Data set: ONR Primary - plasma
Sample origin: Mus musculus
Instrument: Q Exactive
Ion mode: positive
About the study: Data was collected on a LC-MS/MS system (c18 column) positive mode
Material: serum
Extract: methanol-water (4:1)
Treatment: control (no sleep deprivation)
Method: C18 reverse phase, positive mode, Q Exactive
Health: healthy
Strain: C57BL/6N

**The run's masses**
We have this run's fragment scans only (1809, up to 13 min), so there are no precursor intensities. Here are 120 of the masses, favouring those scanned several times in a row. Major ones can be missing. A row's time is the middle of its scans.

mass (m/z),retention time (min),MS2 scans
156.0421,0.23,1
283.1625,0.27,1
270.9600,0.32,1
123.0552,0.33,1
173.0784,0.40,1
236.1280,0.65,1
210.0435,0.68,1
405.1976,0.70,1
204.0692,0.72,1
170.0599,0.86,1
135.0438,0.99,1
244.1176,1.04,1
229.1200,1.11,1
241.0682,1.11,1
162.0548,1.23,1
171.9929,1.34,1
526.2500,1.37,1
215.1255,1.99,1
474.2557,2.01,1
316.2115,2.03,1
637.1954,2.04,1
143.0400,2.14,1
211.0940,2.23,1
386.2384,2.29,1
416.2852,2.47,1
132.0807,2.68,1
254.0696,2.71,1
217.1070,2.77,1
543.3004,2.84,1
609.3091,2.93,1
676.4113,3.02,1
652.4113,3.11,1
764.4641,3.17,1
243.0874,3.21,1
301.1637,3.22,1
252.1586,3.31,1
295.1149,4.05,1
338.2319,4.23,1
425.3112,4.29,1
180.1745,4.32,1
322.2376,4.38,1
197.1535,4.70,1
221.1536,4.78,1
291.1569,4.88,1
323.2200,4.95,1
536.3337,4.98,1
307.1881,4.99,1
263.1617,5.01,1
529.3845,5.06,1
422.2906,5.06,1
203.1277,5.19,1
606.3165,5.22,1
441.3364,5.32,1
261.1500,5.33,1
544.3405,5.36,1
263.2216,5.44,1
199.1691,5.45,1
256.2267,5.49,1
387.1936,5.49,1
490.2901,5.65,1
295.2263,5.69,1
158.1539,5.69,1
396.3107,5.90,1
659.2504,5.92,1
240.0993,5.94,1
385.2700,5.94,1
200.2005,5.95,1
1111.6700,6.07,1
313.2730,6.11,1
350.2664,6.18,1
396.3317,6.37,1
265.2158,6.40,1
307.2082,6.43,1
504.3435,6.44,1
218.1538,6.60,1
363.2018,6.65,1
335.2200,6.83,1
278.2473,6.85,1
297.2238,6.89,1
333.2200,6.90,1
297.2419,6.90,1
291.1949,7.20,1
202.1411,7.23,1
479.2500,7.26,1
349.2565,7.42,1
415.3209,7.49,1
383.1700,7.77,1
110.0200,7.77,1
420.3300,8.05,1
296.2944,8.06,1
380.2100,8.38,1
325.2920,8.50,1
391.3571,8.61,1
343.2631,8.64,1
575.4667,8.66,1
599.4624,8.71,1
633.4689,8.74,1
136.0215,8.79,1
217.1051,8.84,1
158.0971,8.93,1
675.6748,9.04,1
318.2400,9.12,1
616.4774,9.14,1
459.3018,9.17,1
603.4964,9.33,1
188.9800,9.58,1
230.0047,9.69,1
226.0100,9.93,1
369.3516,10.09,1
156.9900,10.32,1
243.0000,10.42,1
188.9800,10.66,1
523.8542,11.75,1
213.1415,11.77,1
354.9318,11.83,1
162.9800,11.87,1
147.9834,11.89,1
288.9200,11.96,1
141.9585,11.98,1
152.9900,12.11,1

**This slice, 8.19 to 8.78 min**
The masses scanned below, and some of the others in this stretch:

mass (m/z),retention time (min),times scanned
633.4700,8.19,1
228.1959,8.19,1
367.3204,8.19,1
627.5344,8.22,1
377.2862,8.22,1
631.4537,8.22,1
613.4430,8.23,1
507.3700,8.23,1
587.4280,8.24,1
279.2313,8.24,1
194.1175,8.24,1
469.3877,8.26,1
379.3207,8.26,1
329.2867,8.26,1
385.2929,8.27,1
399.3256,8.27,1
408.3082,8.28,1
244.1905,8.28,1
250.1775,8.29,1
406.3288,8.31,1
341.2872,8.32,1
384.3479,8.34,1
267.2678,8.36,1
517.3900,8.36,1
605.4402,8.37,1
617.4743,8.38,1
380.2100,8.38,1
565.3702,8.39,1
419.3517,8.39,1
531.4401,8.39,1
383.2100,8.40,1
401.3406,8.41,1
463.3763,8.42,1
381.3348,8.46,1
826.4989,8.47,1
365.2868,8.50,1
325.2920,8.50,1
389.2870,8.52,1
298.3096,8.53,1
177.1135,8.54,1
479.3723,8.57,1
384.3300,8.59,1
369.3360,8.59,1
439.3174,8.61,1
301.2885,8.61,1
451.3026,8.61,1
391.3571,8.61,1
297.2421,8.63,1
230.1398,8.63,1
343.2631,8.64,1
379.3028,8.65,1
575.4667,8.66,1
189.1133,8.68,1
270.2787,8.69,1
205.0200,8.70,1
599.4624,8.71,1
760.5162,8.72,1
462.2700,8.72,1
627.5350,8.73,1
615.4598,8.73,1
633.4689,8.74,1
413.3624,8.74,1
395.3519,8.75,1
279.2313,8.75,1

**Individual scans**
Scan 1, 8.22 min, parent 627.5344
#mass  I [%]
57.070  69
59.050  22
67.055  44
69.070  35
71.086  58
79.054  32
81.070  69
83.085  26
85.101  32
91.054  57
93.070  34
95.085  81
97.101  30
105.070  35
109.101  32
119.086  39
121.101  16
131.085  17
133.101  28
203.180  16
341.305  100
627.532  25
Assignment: Assigned ions: 341.305 C21H41O3+, 95.085 C7H11+, 57.070 C4H9+. Ion formula probably C41H71O4+. (p = 0.51)

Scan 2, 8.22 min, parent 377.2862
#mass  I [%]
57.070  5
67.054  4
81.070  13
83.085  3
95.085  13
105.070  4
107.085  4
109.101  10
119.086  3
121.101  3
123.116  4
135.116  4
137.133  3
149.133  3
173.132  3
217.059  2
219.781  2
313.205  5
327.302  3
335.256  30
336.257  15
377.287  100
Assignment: Small ions: 123.116 C9H15+, 109.101 C8H13+, 95.085 C7H11+, 81.070 C6H9+, 57.070 C4H9+.

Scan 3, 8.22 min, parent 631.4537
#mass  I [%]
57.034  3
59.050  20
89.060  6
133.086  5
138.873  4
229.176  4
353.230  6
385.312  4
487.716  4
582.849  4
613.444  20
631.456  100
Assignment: Ion formula probably C36H64NaO7+. This scan alone may not settle the call. (p = 0.72)

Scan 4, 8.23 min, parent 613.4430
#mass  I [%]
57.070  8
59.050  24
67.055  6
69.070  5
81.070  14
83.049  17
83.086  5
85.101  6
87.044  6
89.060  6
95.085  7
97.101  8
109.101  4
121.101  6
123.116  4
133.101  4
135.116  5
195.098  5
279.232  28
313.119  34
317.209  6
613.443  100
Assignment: Ion formula probably C36H62NaO6+. This scan alone may not settle the call. (p = 0.68)

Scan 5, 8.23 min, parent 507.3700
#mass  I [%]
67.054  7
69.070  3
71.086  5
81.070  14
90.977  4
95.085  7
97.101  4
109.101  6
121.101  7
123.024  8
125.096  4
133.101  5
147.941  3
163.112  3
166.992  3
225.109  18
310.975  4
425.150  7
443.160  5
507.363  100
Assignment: Small ions: 121.101 C9H13+, 109.101 C8H13+, 95.085 C7H11+, 81.070 C6H9+, 67.054 C5H7+.

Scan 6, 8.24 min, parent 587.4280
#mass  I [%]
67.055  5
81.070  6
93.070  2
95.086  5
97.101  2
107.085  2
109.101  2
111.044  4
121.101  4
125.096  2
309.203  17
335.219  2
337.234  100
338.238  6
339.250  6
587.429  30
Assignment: Ion formula probably C34H60NaO6+. (p = 0.53)

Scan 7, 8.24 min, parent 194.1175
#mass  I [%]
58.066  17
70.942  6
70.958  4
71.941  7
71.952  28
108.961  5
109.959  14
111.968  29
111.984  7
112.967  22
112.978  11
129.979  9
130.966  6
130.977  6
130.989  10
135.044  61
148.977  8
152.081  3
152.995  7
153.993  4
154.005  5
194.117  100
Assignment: Assigned ions: 135.044 C8H7O2+, 58.066 C3H8N+. C11H16NO2+; most likely C11H16NO2 as [M]+. No structure assigned.

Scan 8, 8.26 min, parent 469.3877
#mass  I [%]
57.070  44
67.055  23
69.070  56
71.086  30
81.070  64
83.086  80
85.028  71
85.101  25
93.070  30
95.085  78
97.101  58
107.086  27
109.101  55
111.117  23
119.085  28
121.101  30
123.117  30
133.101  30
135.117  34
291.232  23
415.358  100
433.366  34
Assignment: Assigned ions: 415.358 C28H47O2+, 95.085 C7H11+, 85.028 C4H5O2+, 83.086 C6H11+. Ion C28H53O5+; neutral C28H52O5, RDBE 3; structure open.

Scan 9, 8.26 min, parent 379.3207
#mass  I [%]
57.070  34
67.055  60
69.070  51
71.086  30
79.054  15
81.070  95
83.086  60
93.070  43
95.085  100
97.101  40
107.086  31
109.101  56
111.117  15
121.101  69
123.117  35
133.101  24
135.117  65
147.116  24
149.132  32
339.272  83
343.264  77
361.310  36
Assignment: Peaks explained: 135.117 C10H15+, 121.101 C9H13+, 95.085 C7H11+, 83.086 C6H11+, 81.070 C6H9+, 67.055 C5H7+. The ion is C24H43O3+. (p = 0.99)

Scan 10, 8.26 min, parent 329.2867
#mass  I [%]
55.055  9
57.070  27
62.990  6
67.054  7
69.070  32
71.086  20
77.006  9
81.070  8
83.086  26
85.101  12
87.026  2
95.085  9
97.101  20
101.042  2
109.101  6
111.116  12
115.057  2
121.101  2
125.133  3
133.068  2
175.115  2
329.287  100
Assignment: Peaks explained: 97.101 C7H13+, 85.101 C6H13+, 83.086 C6H11+, 71.086 C5H11+, 69.070 C5H9+, 57.070 C4H9+. Formula only (level 4): C20H40OS, [M+H]+.

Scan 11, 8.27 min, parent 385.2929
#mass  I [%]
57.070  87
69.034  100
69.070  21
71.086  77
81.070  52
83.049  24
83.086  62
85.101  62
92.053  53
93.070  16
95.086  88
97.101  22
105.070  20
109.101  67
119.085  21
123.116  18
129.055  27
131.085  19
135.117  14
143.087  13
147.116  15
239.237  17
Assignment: Fragment formulas: 95.086 C7H11+, 69.034 C4H5O+, 57.070 C4H9+. The ion is C22H41O5+. (p = 1.00)

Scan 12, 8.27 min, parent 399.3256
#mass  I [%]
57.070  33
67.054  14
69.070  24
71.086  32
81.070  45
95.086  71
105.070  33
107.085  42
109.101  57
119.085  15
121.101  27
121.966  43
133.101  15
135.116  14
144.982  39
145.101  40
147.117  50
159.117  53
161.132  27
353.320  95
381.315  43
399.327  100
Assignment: Assigned ions: 353.320 C26H41+, 109.101 C8H13+, 95.086 C7H11+. The ion is C27H43O2+. (p = 1.00)

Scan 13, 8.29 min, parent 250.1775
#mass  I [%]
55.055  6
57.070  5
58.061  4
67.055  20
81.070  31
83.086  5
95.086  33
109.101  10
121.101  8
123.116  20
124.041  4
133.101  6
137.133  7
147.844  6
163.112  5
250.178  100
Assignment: C13H25NNaO2+; most likely C13H25NO2 as [M+Na]+. No structure assigned. This ion alone may not settle the call. (p = 0.80)

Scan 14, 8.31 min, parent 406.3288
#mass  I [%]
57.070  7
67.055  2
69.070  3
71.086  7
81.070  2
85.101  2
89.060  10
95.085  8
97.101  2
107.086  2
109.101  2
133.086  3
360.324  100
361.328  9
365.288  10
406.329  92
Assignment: The ion is C23H45NNaO3+. This ion alone may not settle the call. (p = 0.94)

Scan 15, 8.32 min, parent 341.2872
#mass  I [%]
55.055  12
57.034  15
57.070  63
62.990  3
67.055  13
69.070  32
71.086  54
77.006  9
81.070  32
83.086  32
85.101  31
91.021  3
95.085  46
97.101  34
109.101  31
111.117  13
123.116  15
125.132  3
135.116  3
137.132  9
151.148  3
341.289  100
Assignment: Tentative formulas, best first: C21H41OS+ 0.32. Small ions: 97.101 C7H13+, 95.085 C7H11+, 83.086 C6H11+, 71.086 C5H11+, 57.070 C4H9+.

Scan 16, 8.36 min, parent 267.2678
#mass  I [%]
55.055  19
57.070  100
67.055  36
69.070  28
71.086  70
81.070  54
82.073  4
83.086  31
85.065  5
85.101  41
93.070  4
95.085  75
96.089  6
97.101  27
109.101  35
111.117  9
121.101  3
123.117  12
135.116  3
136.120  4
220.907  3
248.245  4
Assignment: Fragments: 95.085 C7H11+, 81.070 C6H9+, 71.086 C5H11+, 57.070 C4H9+. The ion is C18H35O+. (p = 1.00) Class: Fatty Acyls.

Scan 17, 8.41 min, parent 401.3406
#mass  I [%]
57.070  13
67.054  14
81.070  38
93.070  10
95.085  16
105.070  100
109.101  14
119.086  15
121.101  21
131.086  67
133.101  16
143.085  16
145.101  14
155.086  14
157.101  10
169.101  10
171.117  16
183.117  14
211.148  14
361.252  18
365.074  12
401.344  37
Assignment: Assigned ions: 131.086 C10H11+, 121.101 C9H13+, 105.070 C8H9+, 81.070 C6H9+. The ion is C27H45O2+. (p = 0.98).
Possible structures for C27H44O2 [M+H]+ (probability):
alfacalcidol, C=C1C(=CC=C2CCCC3(C)C2CCC3C(C)CCCC(C)C)CC(O)CC1O (24%)
7-Oxocholesterol, CC(C)CCCC(C)C1CCC2C3C(=O)C=C4CC(O)CCC4(C)C3CCC12C (5%)
something else (71%)

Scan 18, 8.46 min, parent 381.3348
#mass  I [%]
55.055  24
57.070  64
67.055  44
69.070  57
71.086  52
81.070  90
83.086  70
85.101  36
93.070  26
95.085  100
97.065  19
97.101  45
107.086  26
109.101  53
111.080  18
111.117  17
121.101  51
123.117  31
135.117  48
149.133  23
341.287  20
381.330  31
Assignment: Peaks explained: 95.085 C7H11+, 83.086 C6H11+, 81.070 C6H9+. Level 3: related to FA 22:1, with +C2H2O (+42.0106 Da). So [M+H]+ of C24H44O3.

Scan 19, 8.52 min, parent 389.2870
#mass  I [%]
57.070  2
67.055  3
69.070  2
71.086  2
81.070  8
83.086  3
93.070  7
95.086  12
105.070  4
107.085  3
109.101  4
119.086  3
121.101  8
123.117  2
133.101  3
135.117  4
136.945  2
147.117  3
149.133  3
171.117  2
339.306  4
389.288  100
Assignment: Tentative formulas, best first: C25H41OS+ 0.42. Small ions: 121.101 C9H13+, 109.101 C8H13+, 95.086 C7H11+, 93.070 C7H9+, 81.070 C6H9+.

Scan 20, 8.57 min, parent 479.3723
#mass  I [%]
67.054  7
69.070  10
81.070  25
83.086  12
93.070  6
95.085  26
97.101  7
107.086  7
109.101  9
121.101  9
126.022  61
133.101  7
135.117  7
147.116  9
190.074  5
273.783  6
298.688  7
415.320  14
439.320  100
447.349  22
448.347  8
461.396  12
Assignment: Ion formula probably C29H51O5+. This ion alone may not settle the call. Some main peaks are unassigned, so the spectrum may be mixed.

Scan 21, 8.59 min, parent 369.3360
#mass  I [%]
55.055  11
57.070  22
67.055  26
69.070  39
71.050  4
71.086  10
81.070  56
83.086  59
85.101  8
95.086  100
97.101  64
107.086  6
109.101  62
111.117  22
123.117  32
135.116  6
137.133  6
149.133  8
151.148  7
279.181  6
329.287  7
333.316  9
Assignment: Fragments: 109.101 C8H13+, 97.101 C7H13+, 95.086 C7H11+. The ion is C23H45O3+. (p = 1.00)

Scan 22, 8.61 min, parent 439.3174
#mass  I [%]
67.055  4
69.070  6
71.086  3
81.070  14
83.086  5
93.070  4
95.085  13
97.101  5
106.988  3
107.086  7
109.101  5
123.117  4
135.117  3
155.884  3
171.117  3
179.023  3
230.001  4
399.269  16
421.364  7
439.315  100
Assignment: Small ions: 107.086 C8H11+, 97.101 C7H13+, 95.085 C7H11+, 81.070 C6H9+, 69.070 C5H9+.

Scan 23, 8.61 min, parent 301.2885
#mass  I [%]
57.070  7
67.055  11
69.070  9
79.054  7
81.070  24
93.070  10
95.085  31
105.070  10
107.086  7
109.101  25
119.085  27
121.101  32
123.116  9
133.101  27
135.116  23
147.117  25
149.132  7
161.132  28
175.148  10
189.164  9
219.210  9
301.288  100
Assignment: Fragment formulas: 161.132 C12H17+, 121.101 C9H13+, 95.085 C7H11+. The ion is C22H37+. (p = 0.97)

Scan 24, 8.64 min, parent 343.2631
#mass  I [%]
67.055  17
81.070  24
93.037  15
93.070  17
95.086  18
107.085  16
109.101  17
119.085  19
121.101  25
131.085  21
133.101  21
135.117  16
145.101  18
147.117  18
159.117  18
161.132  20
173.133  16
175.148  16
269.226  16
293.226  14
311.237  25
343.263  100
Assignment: Fragment formulas: 311.237 C22H31O+, 121.101 C9H13+. The ion is C23H35O2+. (p = 1.00) Class: Fatty Acyls.

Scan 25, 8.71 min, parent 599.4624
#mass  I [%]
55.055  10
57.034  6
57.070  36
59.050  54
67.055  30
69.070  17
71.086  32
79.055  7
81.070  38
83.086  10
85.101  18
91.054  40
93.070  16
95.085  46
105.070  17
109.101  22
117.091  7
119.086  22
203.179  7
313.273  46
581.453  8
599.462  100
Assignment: Formula C33H62N2O7 ([M+H]+), rings plus double bonds: 4. No structure assigned.

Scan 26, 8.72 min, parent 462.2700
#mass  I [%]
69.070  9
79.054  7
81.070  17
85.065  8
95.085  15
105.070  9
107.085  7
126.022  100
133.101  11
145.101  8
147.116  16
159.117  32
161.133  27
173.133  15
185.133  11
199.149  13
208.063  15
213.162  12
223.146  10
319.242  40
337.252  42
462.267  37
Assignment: Small ions: 161.133 C12H17+, 159.117 C12H15+, 147.116 C11H15+, 95.085 C7H11+, 81.070 C6H9+.

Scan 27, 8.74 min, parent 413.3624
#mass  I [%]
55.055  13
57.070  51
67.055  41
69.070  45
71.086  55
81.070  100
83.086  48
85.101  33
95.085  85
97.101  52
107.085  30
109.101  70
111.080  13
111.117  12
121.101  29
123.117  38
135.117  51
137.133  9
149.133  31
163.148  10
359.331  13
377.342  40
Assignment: Fragments: 109.101 C8H13+, 95.085 C7H11+, 81.070 C6H9+. The ion is C25H49O4+. (p = 1.00)

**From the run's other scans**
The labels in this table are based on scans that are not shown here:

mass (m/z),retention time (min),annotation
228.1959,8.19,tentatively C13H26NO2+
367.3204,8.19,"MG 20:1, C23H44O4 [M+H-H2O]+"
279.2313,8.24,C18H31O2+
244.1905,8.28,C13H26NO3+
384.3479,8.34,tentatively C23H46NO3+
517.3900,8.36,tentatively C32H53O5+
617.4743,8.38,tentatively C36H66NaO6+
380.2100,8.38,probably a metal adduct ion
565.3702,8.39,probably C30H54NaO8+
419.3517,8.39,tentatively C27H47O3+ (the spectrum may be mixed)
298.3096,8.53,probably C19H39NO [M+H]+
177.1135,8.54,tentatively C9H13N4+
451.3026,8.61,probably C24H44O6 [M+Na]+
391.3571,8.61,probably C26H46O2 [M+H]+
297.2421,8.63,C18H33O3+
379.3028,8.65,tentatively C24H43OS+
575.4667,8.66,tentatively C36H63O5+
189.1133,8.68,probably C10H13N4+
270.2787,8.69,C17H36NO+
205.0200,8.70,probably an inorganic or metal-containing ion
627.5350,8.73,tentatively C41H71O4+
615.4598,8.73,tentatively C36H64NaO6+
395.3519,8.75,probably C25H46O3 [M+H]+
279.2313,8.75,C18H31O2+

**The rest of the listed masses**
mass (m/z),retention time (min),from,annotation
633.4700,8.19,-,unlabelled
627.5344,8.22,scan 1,tentatively C41H71O4+
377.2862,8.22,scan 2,unlabelled
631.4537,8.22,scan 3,tentatively C36H64NaO7+
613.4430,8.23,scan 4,tentatively C36H62NaO6+
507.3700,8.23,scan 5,unlabelled
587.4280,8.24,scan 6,tentatively C34H60NaO6+
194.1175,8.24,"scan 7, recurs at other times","probably C11H16NO2 [M]+ (perhaps background, or a peak's tail)"
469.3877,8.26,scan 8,C28H53O5+
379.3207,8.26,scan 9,C24H43O3+
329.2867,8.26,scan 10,probably C20H40OS [M+H]+
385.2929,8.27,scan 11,C22H41O5+
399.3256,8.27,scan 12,C27H43O2+
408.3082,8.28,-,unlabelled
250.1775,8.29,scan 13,probably C13H25NO2 [M+Na]+
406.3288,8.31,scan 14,probably C23H45NNaO3+
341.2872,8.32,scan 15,unlabelled
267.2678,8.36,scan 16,C18H35O+
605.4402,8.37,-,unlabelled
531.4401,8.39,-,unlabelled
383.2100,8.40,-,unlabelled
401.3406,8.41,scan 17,C27H45O2+
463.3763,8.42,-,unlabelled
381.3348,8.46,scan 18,probably C24H44O3 [M+H]+
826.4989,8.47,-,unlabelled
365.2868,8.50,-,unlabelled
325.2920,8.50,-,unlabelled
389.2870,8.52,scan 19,unlabelled
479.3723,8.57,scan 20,tentatively C29H51O5+ (the spectrum may be mixed)
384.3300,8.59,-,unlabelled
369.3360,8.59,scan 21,C23H45O3+
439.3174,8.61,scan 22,unlabelled
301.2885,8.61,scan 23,C22H37+
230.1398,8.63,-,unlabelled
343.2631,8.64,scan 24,C23H35O2+
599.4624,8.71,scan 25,probably C33H62N2O7 [M+H]+
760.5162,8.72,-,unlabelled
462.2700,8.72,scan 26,unlabelled
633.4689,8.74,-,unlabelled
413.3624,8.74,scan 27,C25H49O4+